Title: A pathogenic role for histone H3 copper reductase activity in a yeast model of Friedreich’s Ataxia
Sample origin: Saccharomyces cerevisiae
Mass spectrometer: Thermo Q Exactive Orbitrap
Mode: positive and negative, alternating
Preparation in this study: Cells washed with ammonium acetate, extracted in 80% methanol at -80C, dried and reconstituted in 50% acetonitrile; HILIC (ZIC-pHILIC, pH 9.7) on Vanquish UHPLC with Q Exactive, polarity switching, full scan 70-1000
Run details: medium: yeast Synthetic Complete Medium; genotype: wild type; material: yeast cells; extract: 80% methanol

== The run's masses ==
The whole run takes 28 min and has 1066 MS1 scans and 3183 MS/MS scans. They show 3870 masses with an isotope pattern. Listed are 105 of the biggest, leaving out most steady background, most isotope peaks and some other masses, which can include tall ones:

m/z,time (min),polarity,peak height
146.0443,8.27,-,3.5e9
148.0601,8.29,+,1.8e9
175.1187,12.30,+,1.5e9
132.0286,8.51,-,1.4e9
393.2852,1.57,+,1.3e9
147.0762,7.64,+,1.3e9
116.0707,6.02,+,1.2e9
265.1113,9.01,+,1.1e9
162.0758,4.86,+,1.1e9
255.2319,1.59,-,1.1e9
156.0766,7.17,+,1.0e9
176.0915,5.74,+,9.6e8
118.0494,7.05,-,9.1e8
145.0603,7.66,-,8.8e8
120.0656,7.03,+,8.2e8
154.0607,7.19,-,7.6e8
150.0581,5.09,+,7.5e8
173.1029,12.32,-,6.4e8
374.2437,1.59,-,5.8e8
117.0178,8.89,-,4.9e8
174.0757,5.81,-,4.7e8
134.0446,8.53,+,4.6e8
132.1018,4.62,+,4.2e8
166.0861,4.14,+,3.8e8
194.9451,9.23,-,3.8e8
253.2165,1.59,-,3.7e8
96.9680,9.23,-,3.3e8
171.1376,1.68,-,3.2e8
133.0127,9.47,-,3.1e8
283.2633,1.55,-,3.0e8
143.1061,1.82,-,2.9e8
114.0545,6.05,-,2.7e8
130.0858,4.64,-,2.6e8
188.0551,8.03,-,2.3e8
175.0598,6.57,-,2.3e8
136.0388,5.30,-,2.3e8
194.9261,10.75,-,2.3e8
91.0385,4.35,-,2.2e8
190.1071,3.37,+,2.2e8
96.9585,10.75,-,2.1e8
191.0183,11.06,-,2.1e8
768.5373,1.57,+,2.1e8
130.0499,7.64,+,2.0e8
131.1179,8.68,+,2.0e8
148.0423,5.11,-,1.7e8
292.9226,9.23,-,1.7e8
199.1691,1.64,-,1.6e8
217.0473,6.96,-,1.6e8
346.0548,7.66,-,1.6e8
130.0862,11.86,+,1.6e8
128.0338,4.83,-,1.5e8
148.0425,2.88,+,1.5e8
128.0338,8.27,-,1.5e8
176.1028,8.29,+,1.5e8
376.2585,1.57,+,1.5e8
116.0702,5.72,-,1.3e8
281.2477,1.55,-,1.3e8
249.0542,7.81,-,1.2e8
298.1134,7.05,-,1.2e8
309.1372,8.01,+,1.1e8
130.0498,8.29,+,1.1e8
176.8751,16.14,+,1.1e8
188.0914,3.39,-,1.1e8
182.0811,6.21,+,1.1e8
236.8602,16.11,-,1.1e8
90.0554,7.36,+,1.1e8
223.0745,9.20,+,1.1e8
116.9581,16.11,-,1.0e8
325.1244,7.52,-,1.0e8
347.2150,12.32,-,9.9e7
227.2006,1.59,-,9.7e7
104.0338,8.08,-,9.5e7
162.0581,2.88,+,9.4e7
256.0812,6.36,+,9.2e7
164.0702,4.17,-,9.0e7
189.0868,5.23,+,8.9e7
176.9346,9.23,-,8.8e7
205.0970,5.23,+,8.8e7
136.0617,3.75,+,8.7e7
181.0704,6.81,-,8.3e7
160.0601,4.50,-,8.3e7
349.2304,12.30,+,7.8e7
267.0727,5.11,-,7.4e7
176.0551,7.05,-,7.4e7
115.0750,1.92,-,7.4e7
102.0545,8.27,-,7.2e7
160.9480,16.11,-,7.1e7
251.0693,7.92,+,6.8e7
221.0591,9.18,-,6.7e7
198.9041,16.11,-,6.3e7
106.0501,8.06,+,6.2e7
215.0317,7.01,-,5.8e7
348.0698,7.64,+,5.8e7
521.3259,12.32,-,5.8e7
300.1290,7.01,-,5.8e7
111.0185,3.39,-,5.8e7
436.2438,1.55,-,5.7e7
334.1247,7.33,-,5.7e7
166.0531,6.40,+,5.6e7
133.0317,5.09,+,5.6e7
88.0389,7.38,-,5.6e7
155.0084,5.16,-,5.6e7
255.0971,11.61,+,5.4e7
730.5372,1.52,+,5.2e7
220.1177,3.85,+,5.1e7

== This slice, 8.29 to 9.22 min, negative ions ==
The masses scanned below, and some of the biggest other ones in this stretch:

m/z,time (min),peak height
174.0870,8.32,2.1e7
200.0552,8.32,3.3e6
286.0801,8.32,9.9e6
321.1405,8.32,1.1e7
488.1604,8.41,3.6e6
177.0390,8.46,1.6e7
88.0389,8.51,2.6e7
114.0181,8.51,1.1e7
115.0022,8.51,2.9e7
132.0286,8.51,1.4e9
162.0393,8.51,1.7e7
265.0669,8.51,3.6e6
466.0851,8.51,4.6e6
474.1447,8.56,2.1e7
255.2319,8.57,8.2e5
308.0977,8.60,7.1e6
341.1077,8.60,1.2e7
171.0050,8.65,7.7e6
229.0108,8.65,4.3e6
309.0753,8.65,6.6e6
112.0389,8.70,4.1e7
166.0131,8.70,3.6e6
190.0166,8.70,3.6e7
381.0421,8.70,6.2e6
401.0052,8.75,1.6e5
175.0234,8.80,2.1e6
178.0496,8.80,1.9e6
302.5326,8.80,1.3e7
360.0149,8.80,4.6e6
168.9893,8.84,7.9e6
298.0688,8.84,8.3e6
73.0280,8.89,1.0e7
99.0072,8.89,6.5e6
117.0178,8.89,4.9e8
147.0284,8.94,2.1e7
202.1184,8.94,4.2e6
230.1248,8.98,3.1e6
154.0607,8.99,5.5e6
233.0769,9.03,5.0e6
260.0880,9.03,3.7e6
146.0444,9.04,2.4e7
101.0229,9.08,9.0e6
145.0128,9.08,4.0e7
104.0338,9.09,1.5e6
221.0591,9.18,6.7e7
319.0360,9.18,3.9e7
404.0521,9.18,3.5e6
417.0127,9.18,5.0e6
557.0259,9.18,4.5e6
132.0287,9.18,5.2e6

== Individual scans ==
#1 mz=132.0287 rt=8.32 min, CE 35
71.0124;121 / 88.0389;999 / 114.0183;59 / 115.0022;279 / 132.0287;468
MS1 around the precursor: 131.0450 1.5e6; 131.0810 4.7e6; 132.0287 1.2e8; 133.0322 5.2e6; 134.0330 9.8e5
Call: Precursor loses NH3 to 115.0022, CO2 to 88.0389. Low-mass fragments fit 114.0183 C4H4NO3-. No formula scored well. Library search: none.

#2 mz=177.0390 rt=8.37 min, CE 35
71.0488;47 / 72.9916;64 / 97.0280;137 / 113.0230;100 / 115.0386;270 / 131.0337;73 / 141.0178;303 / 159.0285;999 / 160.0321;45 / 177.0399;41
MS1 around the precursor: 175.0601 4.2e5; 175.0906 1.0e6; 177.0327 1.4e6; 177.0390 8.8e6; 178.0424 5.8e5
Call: Precursor loses H2O to 159.0285, 2 H2O to 141.0178, CH2O2 + H2O to 113.0230. No formula scored well. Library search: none.

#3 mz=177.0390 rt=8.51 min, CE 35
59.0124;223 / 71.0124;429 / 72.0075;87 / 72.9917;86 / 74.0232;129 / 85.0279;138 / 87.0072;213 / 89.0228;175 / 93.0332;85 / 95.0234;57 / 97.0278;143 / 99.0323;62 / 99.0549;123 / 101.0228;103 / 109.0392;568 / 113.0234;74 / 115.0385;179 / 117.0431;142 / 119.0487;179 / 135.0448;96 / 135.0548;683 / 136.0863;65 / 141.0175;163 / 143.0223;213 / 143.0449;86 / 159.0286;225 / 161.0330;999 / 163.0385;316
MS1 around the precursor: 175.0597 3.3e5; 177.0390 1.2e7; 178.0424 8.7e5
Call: The ion is C6H9O6-. This scan alone may not settle the call. Much of the strong signal is not assigned to this ion.

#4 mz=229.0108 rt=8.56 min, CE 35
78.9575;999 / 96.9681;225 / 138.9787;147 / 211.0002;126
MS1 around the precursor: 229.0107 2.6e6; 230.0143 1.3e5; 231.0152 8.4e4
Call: Precursor loses H2O to 211.0002, C5H8O4 to 96.9681. No formula scored well. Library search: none.

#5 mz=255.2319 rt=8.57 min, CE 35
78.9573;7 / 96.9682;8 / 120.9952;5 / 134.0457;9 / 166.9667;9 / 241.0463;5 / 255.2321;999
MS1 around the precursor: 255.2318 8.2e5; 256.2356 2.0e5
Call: Tentative composition C16H31O2-.

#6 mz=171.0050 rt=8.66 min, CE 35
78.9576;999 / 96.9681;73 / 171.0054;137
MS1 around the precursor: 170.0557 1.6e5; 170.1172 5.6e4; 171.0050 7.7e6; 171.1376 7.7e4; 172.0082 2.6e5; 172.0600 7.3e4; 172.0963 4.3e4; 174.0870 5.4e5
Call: [M-H]- of C3H9O6P; best candidate, uncertain: Glycerol 3-phosphate, O=P(O)(O)OCC(O)CO. Much of the strong signal is not assigned to this ion.

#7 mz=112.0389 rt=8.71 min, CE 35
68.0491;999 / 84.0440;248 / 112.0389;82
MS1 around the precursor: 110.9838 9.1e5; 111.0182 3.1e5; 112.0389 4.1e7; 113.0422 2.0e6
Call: Precursor loses CO to 84.0440, CO2 to 68.0491. No formula scored well. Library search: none.

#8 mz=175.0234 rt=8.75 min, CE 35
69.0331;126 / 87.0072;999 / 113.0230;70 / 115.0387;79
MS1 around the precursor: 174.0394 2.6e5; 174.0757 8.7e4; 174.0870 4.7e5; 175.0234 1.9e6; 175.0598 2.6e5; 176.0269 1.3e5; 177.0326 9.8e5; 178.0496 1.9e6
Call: The ion is C6H7O6-. Much of the strong signal is not assigned to this ion.

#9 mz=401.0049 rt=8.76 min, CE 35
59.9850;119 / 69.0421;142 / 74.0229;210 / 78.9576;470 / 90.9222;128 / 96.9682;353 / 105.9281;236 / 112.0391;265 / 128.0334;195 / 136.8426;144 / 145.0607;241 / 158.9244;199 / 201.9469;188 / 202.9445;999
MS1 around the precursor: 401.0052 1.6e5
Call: Reads as inorganic or metal-containing ion. (p = 0.65)

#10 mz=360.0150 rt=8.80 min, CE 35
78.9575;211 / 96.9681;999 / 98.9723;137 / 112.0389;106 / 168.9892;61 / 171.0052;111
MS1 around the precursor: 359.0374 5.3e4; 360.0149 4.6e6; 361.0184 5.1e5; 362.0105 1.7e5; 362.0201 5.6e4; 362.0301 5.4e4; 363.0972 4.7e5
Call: Reads as inorganic or metal-containing ion. (p = 0.65)

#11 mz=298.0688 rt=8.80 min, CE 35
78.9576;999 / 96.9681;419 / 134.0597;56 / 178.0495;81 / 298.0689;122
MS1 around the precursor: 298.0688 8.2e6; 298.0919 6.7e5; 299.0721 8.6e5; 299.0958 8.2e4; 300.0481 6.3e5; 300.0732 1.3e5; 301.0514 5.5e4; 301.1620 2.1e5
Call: The ion is C9H17NO8P-. This scan alone may not settle the call. Much of the strong signal is not assigned to this ion.

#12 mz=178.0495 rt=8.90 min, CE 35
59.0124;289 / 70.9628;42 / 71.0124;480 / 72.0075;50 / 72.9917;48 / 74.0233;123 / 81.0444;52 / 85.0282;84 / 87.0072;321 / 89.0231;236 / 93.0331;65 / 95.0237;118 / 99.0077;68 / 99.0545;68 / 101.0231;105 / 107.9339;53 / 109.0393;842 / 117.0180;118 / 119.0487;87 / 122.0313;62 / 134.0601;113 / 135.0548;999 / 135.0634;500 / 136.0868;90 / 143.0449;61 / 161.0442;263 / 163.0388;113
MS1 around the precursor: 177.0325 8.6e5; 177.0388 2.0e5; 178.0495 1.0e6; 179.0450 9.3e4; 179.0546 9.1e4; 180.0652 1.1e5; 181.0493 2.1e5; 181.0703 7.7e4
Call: Tentative composition C9H8NO3-. This spectrum alone may not be enough to confirm it. Much of the strong signal is not assigned to this ion.

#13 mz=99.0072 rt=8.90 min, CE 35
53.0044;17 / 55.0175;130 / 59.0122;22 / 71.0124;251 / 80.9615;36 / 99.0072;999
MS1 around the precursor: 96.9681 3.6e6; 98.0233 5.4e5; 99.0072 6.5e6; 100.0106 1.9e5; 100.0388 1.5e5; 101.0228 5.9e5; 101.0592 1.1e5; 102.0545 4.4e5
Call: Precursor loses CO to 71.0124, CO2 to 55.0175. No formula scored well. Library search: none.

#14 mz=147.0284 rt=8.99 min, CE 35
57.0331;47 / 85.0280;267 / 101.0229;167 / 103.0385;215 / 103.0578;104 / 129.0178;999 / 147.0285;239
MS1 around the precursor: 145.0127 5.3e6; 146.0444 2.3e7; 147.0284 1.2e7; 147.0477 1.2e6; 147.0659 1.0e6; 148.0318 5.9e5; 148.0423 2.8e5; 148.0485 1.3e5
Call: The ion is C5H7O5-. This scan alone may not settle the call.

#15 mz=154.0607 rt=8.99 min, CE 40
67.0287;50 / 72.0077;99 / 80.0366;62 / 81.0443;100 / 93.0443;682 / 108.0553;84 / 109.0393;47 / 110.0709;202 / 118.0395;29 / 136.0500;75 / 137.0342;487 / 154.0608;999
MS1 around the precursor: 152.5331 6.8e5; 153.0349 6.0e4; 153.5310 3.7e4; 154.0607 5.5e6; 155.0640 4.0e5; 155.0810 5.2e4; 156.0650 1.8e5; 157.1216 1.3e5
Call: Tentative composition C6H8N3O2-. This spectrum alone may not be enough to confirm it.

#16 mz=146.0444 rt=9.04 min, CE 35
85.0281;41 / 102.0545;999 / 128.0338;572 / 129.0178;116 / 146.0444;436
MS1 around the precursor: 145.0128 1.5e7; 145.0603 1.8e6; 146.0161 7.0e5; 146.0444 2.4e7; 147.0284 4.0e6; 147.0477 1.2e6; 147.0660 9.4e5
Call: Precursor loses NH3 to 129.0178, H2O to 128.0338, CO2 to 102.0545. No formula scored well. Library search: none.

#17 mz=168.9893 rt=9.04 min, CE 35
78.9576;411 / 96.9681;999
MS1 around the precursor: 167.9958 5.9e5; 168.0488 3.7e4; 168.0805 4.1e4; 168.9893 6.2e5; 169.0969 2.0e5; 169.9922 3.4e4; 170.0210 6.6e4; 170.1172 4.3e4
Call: Likely Dihydroxyacetone phosphate, O=C(CO)COP(=O)(O)O (C3H7O6P, [M-H]-). Much of the strong signal is not assigned to this ion.

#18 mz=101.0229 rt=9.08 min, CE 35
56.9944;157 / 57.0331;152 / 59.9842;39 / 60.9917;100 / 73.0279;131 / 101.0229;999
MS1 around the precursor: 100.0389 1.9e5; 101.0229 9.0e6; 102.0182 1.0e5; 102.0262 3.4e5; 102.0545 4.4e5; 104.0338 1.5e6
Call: Precursor loses CO to 73.0279, CO2 to 57.0331. No formula scored well. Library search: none.

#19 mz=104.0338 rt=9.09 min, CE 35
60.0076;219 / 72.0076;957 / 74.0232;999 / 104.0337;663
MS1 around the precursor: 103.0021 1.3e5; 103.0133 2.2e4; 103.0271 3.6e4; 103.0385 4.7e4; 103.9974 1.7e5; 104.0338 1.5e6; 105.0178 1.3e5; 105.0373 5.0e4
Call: Precursor loses CH2O to 74.0232, CH4O to 72.0076. No formula scored well. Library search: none.

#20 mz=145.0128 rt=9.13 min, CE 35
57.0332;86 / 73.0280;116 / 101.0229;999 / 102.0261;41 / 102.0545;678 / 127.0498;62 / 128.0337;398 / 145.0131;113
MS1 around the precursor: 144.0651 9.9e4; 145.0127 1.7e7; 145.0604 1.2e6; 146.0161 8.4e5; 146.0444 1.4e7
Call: Tentative composition C5H5O5-. This spectrum alone may not be enough to confirm it. Much of the strong signal is not assigned to this ion.

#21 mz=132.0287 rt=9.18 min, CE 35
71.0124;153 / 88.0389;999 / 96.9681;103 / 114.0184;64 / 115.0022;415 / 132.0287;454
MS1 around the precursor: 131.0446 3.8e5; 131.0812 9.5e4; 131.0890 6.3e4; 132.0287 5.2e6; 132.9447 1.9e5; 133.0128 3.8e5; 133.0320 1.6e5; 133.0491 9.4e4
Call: Precursor loses NH3 to 115.0022, CO2 to 88.0389. Low-mass fragments fit 114.0184 C4H4NO3-. No formula scored well. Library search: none.

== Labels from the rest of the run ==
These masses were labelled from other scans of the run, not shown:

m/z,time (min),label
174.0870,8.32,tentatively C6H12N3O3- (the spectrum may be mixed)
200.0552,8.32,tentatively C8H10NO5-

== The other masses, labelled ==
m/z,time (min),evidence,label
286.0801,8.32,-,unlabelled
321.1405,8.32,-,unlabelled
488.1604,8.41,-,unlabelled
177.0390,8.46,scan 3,probably C6H9O6- (the spectrum may be mixed)
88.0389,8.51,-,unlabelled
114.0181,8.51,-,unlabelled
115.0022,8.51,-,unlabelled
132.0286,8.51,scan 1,unlabelled
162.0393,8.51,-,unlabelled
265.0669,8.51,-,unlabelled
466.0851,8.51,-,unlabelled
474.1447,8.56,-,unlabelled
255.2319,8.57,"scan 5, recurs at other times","tentatively C16H31O2- (perhaps background, or a peak's tail)"
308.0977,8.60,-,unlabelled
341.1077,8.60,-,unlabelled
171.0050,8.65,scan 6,"tentatively Glycerol 3-phosphate, C3H9O6P [M-H]- (the spectrum may be mixed)"
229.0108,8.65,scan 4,unlabelled
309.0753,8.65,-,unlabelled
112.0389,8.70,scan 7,unlabelled
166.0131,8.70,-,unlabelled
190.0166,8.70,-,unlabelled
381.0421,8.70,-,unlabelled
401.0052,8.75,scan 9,probably an inorganic or metal-containing ion
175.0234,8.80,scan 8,probably C6H7O6- (the spectrum may be mixed)
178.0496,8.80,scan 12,tentatively C9H8NO3- (the spectrum may be mixed)
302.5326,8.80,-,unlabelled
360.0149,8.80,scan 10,probably an inorganic or metal-containing ion
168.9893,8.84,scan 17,"likely Dihydroxyacetone phosphate, C3H7O6P [M-H]- (the spectrum may be mixed)"
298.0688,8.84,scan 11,probably C9H17NO8P- (the spectrum may be mixed)
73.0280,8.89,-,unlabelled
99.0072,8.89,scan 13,unlabelled
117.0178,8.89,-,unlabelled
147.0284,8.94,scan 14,probably C5H7O5-
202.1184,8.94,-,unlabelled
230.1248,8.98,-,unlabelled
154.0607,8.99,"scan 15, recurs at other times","tentatively C6H8N3O2- (perhaps background, or a peak's tail)"
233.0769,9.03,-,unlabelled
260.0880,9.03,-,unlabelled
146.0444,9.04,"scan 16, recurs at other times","unlabelled (perhaps background, or a peak's tail)"
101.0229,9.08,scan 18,unlabelled
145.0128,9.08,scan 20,tentatively C5H5O5- (the spectrum may be mixed)
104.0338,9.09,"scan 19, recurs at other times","unlabelled (perhaps background, or a peak's tail)"
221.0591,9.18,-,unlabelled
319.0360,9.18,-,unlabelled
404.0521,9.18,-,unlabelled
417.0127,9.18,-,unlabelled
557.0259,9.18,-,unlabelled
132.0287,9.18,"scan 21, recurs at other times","unlabelled (perhaps background, or a peak's tail)"